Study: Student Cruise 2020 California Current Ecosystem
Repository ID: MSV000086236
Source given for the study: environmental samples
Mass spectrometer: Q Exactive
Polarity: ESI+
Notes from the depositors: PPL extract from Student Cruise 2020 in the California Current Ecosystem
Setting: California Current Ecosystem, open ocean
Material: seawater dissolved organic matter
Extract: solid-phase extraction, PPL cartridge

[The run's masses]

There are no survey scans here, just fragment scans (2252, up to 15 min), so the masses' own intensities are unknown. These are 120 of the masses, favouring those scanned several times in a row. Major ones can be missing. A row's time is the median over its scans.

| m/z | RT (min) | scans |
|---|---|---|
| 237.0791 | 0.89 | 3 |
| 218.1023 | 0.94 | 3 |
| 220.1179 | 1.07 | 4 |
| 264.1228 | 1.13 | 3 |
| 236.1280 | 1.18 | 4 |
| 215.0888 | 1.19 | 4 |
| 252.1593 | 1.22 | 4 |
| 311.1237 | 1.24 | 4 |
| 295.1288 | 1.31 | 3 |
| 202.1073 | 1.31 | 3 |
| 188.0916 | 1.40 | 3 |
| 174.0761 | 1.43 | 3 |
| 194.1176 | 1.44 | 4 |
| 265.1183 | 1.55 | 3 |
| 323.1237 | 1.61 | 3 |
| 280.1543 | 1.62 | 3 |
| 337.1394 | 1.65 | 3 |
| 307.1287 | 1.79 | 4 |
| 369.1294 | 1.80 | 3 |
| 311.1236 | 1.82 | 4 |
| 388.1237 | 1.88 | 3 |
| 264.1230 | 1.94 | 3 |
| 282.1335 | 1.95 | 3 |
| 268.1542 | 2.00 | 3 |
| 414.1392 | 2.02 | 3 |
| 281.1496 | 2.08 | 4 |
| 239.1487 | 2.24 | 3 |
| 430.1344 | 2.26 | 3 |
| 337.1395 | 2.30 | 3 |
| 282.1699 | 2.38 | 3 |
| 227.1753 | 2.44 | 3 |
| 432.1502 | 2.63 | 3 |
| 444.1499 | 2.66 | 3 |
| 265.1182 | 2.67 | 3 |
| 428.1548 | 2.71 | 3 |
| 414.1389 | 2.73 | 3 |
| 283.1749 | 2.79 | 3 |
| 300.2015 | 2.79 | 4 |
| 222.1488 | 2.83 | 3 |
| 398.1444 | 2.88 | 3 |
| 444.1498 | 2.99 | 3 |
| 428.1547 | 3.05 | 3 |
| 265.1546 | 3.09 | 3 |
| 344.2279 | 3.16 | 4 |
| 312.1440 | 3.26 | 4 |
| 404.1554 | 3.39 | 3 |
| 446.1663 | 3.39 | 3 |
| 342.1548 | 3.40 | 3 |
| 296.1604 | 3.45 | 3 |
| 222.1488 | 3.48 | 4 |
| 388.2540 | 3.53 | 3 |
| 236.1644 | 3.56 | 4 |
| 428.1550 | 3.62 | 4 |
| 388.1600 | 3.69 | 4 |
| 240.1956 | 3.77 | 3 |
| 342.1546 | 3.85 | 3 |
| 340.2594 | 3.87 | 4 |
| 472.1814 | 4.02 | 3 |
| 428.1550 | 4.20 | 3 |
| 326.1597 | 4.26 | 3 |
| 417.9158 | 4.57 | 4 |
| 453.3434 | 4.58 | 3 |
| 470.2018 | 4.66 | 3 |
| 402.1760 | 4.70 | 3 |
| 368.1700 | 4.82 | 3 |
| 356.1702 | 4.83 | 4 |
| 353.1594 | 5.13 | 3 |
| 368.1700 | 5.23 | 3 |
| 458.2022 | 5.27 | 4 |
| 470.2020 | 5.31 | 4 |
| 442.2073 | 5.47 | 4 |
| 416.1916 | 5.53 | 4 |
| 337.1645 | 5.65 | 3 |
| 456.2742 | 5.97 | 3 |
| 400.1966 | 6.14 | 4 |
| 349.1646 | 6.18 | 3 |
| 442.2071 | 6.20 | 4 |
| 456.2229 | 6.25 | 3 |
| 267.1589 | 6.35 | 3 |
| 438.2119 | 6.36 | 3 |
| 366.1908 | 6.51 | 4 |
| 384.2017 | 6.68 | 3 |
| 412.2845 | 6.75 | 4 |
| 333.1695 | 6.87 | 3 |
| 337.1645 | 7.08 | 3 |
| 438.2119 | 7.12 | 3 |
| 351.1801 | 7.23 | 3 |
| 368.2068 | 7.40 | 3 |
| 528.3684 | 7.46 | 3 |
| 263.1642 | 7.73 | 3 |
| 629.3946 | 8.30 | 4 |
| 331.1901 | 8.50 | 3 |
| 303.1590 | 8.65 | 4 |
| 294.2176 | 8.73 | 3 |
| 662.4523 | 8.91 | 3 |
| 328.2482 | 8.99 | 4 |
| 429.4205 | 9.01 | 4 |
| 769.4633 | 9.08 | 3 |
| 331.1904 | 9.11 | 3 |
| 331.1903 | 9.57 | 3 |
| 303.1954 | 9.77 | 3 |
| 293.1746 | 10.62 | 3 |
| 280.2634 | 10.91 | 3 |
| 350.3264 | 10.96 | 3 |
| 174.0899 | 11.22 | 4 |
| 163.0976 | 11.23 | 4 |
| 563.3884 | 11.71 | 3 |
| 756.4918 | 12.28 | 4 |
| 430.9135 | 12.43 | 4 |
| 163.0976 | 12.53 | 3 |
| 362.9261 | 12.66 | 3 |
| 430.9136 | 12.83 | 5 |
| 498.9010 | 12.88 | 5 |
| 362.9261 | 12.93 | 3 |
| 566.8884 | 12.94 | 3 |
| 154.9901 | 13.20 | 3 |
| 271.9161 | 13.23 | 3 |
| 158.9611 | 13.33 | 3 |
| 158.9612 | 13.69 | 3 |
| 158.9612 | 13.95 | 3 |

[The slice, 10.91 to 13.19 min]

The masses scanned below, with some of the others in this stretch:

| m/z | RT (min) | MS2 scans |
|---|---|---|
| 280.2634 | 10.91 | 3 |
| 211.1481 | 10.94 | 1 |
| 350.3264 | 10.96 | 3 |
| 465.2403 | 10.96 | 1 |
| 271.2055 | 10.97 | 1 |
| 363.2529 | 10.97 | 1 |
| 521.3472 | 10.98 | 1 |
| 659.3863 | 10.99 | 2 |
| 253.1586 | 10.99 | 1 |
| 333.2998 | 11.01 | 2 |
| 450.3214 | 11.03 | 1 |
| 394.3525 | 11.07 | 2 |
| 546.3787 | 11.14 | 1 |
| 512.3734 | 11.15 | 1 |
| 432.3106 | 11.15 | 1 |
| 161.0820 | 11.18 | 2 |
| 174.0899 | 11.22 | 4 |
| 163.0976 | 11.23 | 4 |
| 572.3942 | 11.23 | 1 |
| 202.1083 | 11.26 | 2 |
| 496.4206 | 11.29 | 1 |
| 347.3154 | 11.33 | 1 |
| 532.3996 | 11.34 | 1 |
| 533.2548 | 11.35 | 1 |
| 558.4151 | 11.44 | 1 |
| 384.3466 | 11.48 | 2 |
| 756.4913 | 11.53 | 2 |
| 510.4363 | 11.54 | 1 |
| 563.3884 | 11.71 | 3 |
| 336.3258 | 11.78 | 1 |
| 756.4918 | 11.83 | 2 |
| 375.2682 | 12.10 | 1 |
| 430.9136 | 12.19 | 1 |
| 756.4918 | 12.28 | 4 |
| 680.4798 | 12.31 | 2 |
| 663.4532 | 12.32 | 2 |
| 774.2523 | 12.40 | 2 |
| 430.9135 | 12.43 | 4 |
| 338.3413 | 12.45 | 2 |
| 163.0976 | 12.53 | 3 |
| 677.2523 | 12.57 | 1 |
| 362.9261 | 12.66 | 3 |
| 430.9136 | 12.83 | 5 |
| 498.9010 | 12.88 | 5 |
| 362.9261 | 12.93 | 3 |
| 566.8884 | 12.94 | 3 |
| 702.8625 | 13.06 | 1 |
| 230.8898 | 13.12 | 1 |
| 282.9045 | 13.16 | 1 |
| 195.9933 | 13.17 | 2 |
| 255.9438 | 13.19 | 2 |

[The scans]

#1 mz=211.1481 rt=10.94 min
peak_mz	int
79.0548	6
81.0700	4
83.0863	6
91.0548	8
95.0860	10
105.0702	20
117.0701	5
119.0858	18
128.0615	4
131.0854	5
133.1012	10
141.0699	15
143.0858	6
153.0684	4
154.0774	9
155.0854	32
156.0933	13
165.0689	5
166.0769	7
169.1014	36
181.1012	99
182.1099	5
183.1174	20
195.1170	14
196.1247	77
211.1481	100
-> The ion is C16H19+.
Fragment ions: 211.1481 = C16H19+ (precursor); 196.1247 = C15H16+•; 195.1170 = C15H15+ loss of CH4; 183.1174 = C14H15+ loss of C2H4; 181.1012 = C14H13+ loss of C2H6; 169.1014 = C13H13+ loss of C3H6; 156.0933 = C12H12+•; 155.0854 = C12H11+ loss of C4H8; 143.0858 = C11H11+ loss of C5H8; 141.0699 = C11H9+ loss of C5H10; 133.1012 = C10H13+ loss of C6H6; 131.0854 = C10H11+ loss of C6H8; 119.0858 = C9H11+ loss of C7H8; 117.0701 = C9H9+ loss of C7H10; 105.0702 = C8H9+; 95.0860 = C7H11+; 91.0548 = C7H7+; 83.0863 = C6H11+; 81.0700 = C6H9+; 79.0548 = C6H7+

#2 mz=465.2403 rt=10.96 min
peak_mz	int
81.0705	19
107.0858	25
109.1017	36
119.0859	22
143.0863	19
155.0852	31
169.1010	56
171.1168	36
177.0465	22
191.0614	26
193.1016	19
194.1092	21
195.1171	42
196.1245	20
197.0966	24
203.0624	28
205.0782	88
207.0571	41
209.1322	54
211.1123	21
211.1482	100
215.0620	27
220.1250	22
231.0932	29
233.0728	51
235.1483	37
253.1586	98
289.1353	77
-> Small ions: 171.1168 C13H15+, 143.0863 C11H11+, 119.0859 C9H11+, 109.1017 C8H13+, 107.0858 C8H11+, 81.0705 C6H9+.

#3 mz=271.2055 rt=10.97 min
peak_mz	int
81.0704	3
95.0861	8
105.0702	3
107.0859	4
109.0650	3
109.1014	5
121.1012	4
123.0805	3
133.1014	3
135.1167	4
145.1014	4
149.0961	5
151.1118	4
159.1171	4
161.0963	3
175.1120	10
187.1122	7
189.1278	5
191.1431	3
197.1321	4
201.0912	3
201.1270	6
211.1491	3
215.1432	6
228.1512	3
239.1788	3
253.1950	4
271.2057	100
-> The ion is C19H27O+.
Fragment ions: 271.2057 = C19H27O+ (precursor); 253.1950 = C19H25+ loss of H2O; 228.1512 = C16H20O+•; 215.1432 = C15H19O+ loss of C4H8; 211.1491 = C16H19+ loss of C3H8O; 201.1270 = C14H17O+ loss of C5H10; 197.1321 = C15H17+ loss of C4H10O; 191.1431 = C13H19O+ loss of C6H8; 189.1278 = C13H17O+ loss of C6H10; 187.1122 = C13H15O+ loss of C6H12; 175.1120 = C12H15O+ loss of C7H12; 161.0963 = C11H13O+; 159.1171 = C12H15+; 151.1118 = C10H15O+; 149.0961 = C10H13O+; 145.1014 = C11H13+; 135.1167 = C10H15+; 133.1014 = C10H13+; 123.0805 = C8H11O+; 121.1012 = C9H13+; 109.1014 = C8H13+; 109.0650 = C7H9O+; 107.0859 = C8H11+; 105.0702 = C8H9+; 95.0861 = C7H11+; 81.0704 = C6H9+

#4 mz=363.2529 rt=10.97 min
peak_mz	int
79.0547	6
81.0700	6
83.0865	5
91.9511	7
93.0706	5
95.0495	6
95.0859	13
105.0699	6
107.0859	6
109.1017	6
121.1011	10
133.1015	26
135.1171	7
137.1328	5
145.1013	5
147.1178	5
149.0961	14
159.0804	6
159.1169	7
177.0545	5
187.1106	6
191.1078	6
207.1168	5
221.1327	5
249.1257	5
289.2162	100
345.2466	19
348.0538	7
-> C22H35O4+; most likely C22H34O4 as [M+H]+. No structure assigned.
Fragment ions: 289.2162 = C19H29O2+ loss of C3H6O2; 191.1078 = C12H15O2+; 177.0545 = C10H9O3+; 159.1169 = C12H15+; 159.0804 = C11H11O+; 149.0961 = C10H13O+; 147.1178 = C11H15+; 145.1013 = C11H13+; 137.1328 = C10H17+; 135.1171 = C10H15+; 133.1015 = C10H13+; 121.1011 = C9H13+; 109.1017 = C8H13+; 107.0859 = C8H11+; 105.0699 = C8H9+; 95.0859 = C7H11+; 95.0495 = C6H7O+; 93.0706 = C7H9+; 83.0865 = C6H11+; 81.0700 = C6H9+; 79.0547 = C6H7+

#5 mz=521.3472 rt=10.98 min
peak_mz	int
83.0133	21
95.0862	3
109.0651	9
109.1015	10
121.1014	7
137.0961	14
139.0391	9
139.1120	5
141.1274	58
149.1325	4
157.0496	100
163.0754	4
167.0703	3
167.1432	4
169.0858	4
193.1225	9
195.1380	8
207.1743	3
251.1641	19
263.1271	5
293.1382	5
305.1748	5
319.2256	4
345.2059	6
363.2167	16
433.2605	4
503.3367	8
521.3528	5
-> The ion is C30H49O7+.
Fragment ions: 521.3528 = C30H49O7+ (precursor); 503.3367 = C30H47O6+ loss of H2O; 363.2167 = C21H31O5+; 345.2059 = C21H29O4+; 305.1748 = C18H25O4+; 293.1382 = C16H21O5+; 251.1641 = C15H23O3+; 195.1380 = C12H19O2+; 193.1225 = C12H17O2+; 157.0496 = C7H9O4+; 149.1325 = C11H17+; 141.1274 = C9H17O+; 139.1120 = C9H15O+; 139.0391 = C7H7O3+; 137.0961 = C9H13O+; 121.1014 = C9H13+; 109.1015 = C8H13+; 109.0651 = C7H9O+; 83.0133 = C4H3O2+

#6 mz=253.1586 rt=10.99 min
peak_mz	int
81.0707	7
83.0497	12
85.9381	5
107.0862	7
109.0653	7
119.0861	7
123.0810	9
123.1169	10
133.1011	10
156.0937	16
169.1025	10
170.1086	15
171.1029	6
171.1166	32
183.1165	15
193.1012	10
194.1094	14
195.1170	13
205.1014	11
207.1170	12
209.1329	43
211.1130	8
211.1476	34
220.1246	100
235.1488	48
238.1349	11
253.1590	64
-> The ion is C18H21O+.
Fragment ions: 253.1590 = C18H21O+ (precursor); 238.1349 = C17H18O+•; 235.1488 = C18H19+ loss of H2O; 220.1246 = C17H16+•; 211.1130 = C15H15O+ loss of C3H6; 209.1329 = C16H17+ loss of C2H4O; 207.1170 = C16H15+ loss of C2H6O; 205.1014 = C16H13+; 195.1170 = C15H15+ loss of C3H6O; 194.1094 = C15H14+•; 193.1012 = C15H13+ loss of C3H8O; 183.1165 = C14H15+ loss of C4H6O; 171.1166 = C13H15+ loss of C5H6O; 170.1086 = C13H14+•; 169.1025 = C13H13+ loss of C5H8O; 156.0937 = C12H12+•; 133.1011 = C10H13+; 123.1169 = C9H15+; 123.0810 = C8H11O+; 119.0861 = C9H11+; 109.0653 = C7H9O+; 107.0862 = C8H11+; 83.0497 = C5H7O+; 81.0707 = C6H9+

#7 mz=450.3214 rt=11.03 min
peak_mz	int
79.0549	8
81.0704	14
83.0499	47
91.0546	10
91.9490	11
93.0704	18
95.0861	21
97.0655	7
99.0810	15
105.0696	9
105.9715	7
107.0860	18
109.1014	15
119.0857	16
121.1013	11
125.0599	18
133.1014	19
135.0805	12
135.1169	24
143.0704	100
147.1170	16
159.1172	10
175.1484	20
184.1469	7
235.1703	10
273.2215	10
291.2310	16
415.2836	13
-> C26H44NO5+; most likely C26H40O5 as [M+NH4]+. No structure assigned.
Fragment ions: 273.2215 = C19H29O+; 235.1703 = C15H23O2+; 175.1484 = C13H19+; 159.1172 = C12H15+; 147.1170 = C11H15+; 143.0704 = C7H11O3+; 135.1169 = C10H15+; 135.0805 = C9H11O+; 133.1014 = C10H13+; 125.0599 = C7H9O2+; 121.1013 = C9H13+; 119.0857 = C9H11+; 109.1014 = C8H13+; 107.0860 = C8H11+; 105.0696 = C8H9+; 99.0810 = C6H11O+; 97.0655 = C6H9O+; 95.0861 = C7H11+; 93.0704 = C7H9+; 91.0546 = C7H7+; 83.0499 = C5H7O+; 81.0704 = C6H9+; 79.0549 = C6H7+

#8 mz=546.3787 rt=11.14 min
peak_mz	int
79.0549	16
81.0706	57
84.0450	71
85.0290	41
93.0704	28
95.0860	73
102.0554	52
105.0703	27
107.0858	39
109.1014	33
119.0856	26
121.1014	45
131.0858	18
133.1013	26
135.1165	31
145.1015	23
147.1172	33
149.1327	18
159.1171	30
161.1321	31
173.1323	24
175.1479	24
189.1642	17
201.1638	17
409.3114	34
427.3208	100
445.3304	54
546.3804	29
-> The ion is C32H52NO6+.
Fragment ions: 546.3804 = C32H52NO6+ (precursor); 427.3208 = C28H43O3+; 409.3114 = C28H41O2+; 201.1638 = C15H21+; 189.1642 = C14H21+; 175.1479 = C13H19+; 173.1323 = C13H17+; 161.1321 = C12H17+; 159.1171 = C12H15+; 149.1327 = C11H17+; 147.1172 = C11H15+; 145.1015 = C11H13+; 135.1165 = C10H15+; 133.1013 = C10H13+; 131.0858 = C10H11+; 121.1014 = C9H13+; 119.0856 = C9H11+; 109.1014 = C8H13+; 107.0858 = C8H11+; 105.0703 = C8H9+; 102.0554 = C4H8NO2+; 95.0860 = C7H11+; 93.0704 = C7H9+; 85.0290 = C4H5O2+; 84.0450 = C4H6NO+; 81.0706 = C6H9+; 79.0549 = C6H7+

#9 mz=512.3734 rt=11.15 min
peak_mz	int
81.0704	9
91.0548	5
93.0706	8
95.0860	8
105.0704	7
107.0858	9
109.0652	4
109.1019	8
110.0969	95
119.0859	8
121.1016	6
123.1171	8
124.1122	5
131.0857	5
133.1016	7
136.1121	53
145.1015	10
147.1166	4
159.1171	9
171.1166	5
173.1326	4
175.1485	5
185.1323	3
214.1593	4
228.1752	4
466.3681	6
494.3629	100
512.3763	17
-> The ion is C32H50NO4+.
Fragment ions: 512.3763 = C32H50NO4+ (precursor); 494.3629 = C32H48NO3+ loss of H2O; 466.3681 = C31H48NO2+ loss of CH2O2; 175.1485 = C13H19+; 173.1326 = C13H17+; 171.1166 = C13H15+; 159.1171 = C12H15+; 147.1166 = C11H15+; 145.1015 = C11H13+; 136.1121 = C9H14N+; 133.1016 = C10H13+; 131.0857 = C10H11+; 124.1122 = C8H14N+; 123.1171 = C9H15+; 121.1016 = C9H13+; 119.0859 = C9H11+; 110.0969 = C7H12N+; 109.1019 = C8H13+; 109.0652 = C7H9O+; 107.0858 = C8H11+; 105.0704 = C8H9+; 95.0860 = C7H11+; 93.0706 = C7H9+; 91.0548 = C7H7+; 81.0704 = C6H9+

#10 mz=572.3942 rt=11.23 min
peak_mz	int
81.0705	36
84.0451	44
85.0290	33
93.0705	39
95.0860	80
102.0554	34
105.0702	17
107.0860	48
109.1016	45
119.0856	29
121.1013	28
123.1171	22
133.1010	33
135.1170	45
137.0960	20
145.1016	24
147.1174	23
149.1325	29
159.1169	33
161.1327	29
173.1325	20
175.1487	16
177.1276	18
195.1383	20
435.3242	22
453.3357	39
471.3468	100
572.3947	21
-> The ion is C34H54NO6+.
Fragment ions: 572.3947 = C34H54NO6+ (precursor); 471.3468 = C30H47O4+; 195.1383 = C12H19O2+; 177.1276 = C12H17O+; 175.1487 = C13H19+; 173.1325 = C13H17+; 161.1327 = C12H17+; 159.1169 = C12H15+; 149.1325 = C11H17+; 147.1174 = C11H15+; 145.1016 = C11H13+; 137.0960 = C9H13O+; 135.1170 = C10H15+; 133.1010 = C10H13+; 123.1171 = C9H15+; 121.1013 = C9H13+; 119.0856 = C9H11+; 109.1016 = C8H13+; 107.0860 = C8H11+; 105.0702 = C8H9+; 102.0554 = C4H8NO2+; 95.0860 = C7H11+; 93.0705 = C7H9+; 85.0290 = C4H5O2+; 84.0451 = C4H6NO+; 81.0705 = C6H9+

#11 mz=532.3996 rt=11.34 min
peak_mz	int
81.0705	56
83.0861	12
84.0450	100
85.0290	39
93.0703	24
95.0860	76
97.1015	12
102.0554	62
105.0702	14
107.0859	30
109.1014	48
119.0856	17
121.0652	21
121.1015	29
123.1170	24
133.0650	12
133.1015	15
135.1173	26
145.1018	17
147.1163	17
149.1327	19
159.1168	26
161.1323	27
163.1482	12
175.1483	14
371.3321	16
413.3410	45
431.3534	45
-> The ion is C32H54NO5+.
Fragment ions: 431.3534 = C28H47O3+; 413.3410 = C28H45O2+; 371.3321 = C26H43O+; 175.1483 = C13H19+; 163.1482 = C12H19+; 161.1323 = C12H17+; 159.1168 = C12H15+; 149.1327 = C11H17+; 147.1163 = C11H15+; 145.1018 = C11H13+; 135.1173 = C10H15+; 133.1015 = C10H13+; 133.0650 = C9H9O+; 123.1170 = C9H15+; 121.1015 = C9H13+; 121.0652 = C8H9O+; 119.0856 = C9H11+; 109.1014 = C8H13+; 107.0859 = C8H11+; 105.0702 = C8H9+; 102.0554 = C4H8NO2+; 97.1015 = C7H13+; 95.0860 = C7H11+; 93.0703 = C7H9+; 85.0290 = C4H5O2+; 84.0450 = C4H6NO+; 83.0861 = C6H11+; 81.0705 = C6H9+

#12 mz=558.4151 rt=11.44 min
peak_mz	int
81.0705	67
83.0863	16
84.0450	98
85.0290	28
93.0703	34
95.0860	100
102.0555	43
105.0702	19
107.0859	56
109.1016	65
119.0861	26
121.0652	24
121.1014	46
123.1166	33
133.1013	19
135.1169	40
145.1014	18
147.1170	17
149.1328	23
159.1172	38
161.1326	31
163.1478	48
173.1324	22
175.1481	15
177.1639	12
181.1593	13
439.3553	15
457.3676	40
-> The ion is C34H56NO5+.
Fragment ions: 457.3676 = C30H49O3+; 181.1593 = C12H21O+; 177.1639 = C13H21+; 175.1481 = C13H19+; 173.1324 = C13H17+; 163.1478 = C12H19+; 161.1326 = C12H17+; 159.1172 = C12H15+; 149.1328 = C11H17+; 147.1170 = C11H15+; 145.1014 = C11H13+; 135.1169 = C10H15+; 133.1013 = C10H13+; 123.1166 = C9H15+; 121.1014 = C9H13+; 121.0652 = C8H9O+; 119.0861 = C9H11+; 109.1016 = C8H13+; 107.0859 = C8H11+; 105.0702 = C8H9+; 102.0555 = C4H8NO2+; 95.0860 = C7H11+; 93.0703 = C7H9+; 85.0290 = C4H5O2+; 84.0450 = C4H6NO+; 83.0863 = C6H11+; 81.0705 = C6H9+

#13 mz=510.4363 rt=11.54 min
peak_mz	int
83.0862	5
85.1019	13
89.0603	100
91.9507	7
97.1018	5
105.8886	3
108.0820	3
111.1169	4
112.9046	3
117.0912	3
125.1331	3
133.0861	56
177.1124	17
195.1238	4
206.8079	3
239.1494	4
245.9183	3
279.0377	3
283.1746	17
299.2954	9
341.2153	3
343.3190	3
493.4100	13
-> C27H60NO7+; most likely C27H56O7 as [M+NH4]+. No structure assigned. Likely class: Organooxygen compounds.
Fragment ions: 493.4100 = C27H57O7+ loss of NH3; 239.1494 = C10H23O6+; 97.1018 = C7H13+; 85.1019 = C6H13+; 83.0862 = C6H11+
Candidates for C27H56O7 [M+NH4]+, with the chance of each: CCCCCCCCCCCCCCCOCCOCCOCCOCCOCCOCCO, p=50%; none of these, p=50%

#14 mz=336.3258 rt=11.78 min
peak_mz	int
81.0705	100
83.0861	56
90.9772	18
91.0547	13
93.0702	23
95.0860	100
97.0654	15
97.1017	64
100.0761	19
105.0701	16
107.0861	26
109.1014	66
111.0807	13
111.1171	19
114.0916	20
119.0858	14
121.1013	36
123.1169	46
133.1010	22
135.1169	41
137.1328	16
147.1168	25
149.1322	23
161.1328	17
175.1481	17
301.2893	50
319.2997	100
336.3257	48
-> C22H42NO+; most likely C22H41NO as [M+H]+. No structure assigned.
Fragment ions: 336.3257 = C22H42NO+ (precursor); 319.2997 = C22H39O+ loss of NH3; 301.2893 = C22H37+ loss of H2O + NH3; 175.1481 = C13H19+; 161.1328 = C12H17+; 149.1322 = C11H17+; 147.1168 = C11H15+; 137.1328 = C10H17+; 135.1169 = C10H15+; 133.1010 = C10H13+; 123.1169 = C9H15+; 121.1013 = C9H13+; 119.0858 = C9H11+; 114.0916 = C6H12NO+; 111.1171 = C8H15+; 111.0807 = C7H11O+; 109.1014 = C8H13+; 107.0861 = C8H11+; 105.0701 = C8H9+; 100.0761 = C5H10NO+; 97.1017 = C7H13+; 97.0654 = C6H9O+; 95.0860 = C7H11+; 93.0702 = C7H9+; 91.0547 = C7H7+; 83.0861 = C6H11+; 81.0705 = C6H9+

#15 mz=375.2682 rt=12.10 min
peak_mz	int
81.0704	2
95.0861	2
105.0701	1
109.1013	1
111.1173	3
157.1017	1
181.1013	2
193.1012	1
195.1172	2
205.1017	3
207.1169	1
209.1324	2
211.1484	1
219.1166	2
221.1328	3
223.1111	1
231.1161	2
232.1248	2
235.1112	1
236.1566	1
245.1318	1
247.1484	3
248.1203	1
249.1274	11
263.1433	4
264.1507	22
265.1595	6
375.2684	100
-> Tentative composition C27H35O+.
Fragment ions: 375.2684 = C27H35O+ (precursor); 265.1595 = C19H21O+; 264.1507 = C19H20O+•; 263.1433 = C19H19O+; 249.1274 = C18H17O+; 247.1484 = C19H19+; 221.1328 = C17H17+; 219.1166 = C17H15+; 211.1484 = C16H19+; 209.1324 = C16H17+; 207.1169 = C16H15+; 205.1017 = C16H13+; 195.1172 = C15H15+; 193.1012 = C15H13+; 181.1013 = C14H13+; 157.1017 = C12H13+; 111.1173 = C8H15+; 109.1013 = C8H13+; 105.0701 = C8H9+; 95.0861 = C7H11+; 81.0704 = C6H9+

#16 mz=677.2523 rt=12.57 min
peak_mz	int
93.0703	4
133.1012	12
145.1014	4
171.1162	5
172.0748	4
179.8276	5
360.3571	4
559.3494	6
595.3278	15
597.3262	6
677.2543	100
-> Small ions: 145.1014 C11H13+, 133.1012 C10H13+, 93.0703 C7H9+.

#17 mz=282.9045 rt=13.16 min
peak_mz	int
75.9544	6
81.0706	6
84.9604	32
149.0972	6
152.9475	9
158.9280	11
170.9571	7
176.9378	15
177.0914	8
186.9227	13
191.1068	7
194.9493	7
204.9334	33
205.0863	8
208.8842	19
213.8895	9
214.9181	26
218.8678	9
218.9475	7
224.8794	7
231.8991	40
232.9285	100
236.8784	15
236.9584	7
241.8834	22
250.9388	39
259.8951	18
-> Reads as inorganic or metal-containing ion.

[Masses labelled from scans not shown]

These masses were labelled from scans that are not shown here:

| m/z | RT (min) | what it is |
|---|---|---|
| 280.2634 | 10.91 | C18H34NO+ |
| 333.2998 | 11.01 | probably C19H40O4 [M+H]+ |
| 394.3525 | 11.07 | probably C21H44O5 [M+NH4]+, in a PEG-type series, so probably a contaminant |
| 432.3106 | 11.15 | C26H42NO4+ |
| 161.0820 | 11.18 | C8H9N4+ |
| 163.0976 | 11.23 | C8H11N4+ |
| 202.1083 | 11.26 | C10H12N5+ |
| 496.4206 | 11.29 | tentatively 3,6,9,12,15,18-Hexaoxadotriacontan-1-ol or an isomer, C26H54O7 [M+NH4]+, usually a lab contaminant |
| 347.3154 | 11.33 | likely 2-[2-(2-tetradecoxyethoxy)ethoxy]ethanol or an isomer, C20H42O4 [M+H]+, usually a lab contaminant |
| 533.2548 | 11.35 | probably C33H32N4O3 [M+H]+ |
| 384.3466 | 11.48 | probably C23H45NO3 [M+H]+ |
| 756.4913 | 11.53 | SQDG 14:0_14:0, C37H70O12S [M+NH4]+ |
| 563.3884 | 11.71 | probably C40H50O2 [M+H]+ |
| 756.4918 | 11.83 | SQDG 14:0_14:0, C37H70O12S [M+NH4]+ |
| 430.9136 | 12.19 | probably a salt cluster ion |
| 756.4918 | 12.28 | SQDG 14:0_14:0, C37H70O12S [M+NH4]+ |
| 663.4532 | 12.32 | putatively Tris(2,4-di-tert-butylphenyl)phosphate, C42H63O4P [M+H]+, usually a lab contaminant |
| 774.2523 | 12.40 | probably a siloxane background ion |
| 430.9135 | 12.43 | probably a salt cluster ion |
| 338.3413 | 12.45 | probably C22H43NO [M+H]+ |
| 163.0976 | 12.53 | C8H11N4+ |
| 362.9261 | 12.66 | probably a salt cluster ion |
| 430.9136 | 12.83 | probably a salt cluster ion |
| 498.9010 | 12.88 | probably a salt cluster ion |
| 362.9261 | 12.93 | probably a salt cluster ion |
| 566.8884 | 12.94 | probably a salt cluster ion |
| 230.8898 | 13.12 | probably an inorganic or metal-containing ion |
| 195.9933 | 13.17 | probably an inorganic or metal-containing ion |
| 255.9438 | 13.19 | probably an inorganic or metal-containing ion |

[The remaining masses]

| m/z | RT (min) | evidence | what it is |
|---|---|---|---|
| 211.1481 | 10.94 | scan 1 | C16H19+ |
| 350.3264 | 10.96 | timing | probably [M+NH4]+ of the molecule that gives 333.2998 (C19H40O4) |
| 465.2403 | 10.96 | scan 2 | unlabelled |
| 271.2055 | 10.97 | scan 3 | C19H27O+ |
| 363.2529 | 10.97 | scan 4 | probably C22H34O4 [M+H]+ |
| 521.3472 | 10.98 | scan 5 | C30H49O7+ |
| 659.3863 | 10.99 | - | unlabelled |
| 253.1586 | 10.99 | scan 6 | C18H21O+ |
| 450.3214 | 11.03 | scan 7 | probably C26H40O5 [M+NH4]+ |
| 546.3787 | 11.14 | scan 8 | C32H52NO6+ |
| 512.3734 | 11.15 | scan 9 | C32H50NO4+ |
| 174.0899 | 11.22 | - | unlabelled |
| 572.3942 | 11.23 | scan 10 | C34H54NO6+ |
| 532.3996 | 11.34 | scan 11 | C32H54NO5+ |
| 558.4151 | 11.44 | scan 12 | C34H56NO5+ |
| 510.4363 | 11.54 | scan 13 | probably C27H56O7 [M+NH4]+ |
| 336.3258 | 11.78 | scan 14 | probably C22H41NO [M+H]+ |
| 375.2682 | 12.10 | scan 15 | tentatively C27H35O+ |
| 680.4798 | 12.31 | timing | probably [M+NH4]+ of the molecule that gives 663.4532 (putatively Tris(2,4-di-tert-butylphenyl)phosphate), usually a lab contaminant |
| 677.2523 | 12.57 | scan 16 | unlabelled |
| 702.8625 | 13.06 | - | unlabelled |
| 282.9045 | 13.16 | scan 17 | probably an inorganic or metal-containing ion |

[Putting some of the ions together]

- At 11.01 min, 2 masses probably come from one molecule, C19H40O4: 333.2998 [M+H]+ and 350.3264 [M+NH4]+.
- At 12.32 min, 2 masses probably come from one molecule, putatively Tris(2,4-di-tert-butylphenyl)phosphate (C42H63O4P), usually a lab contaminant: 663.4532 [M+H]+ and 680.4798 [M+NH4]+.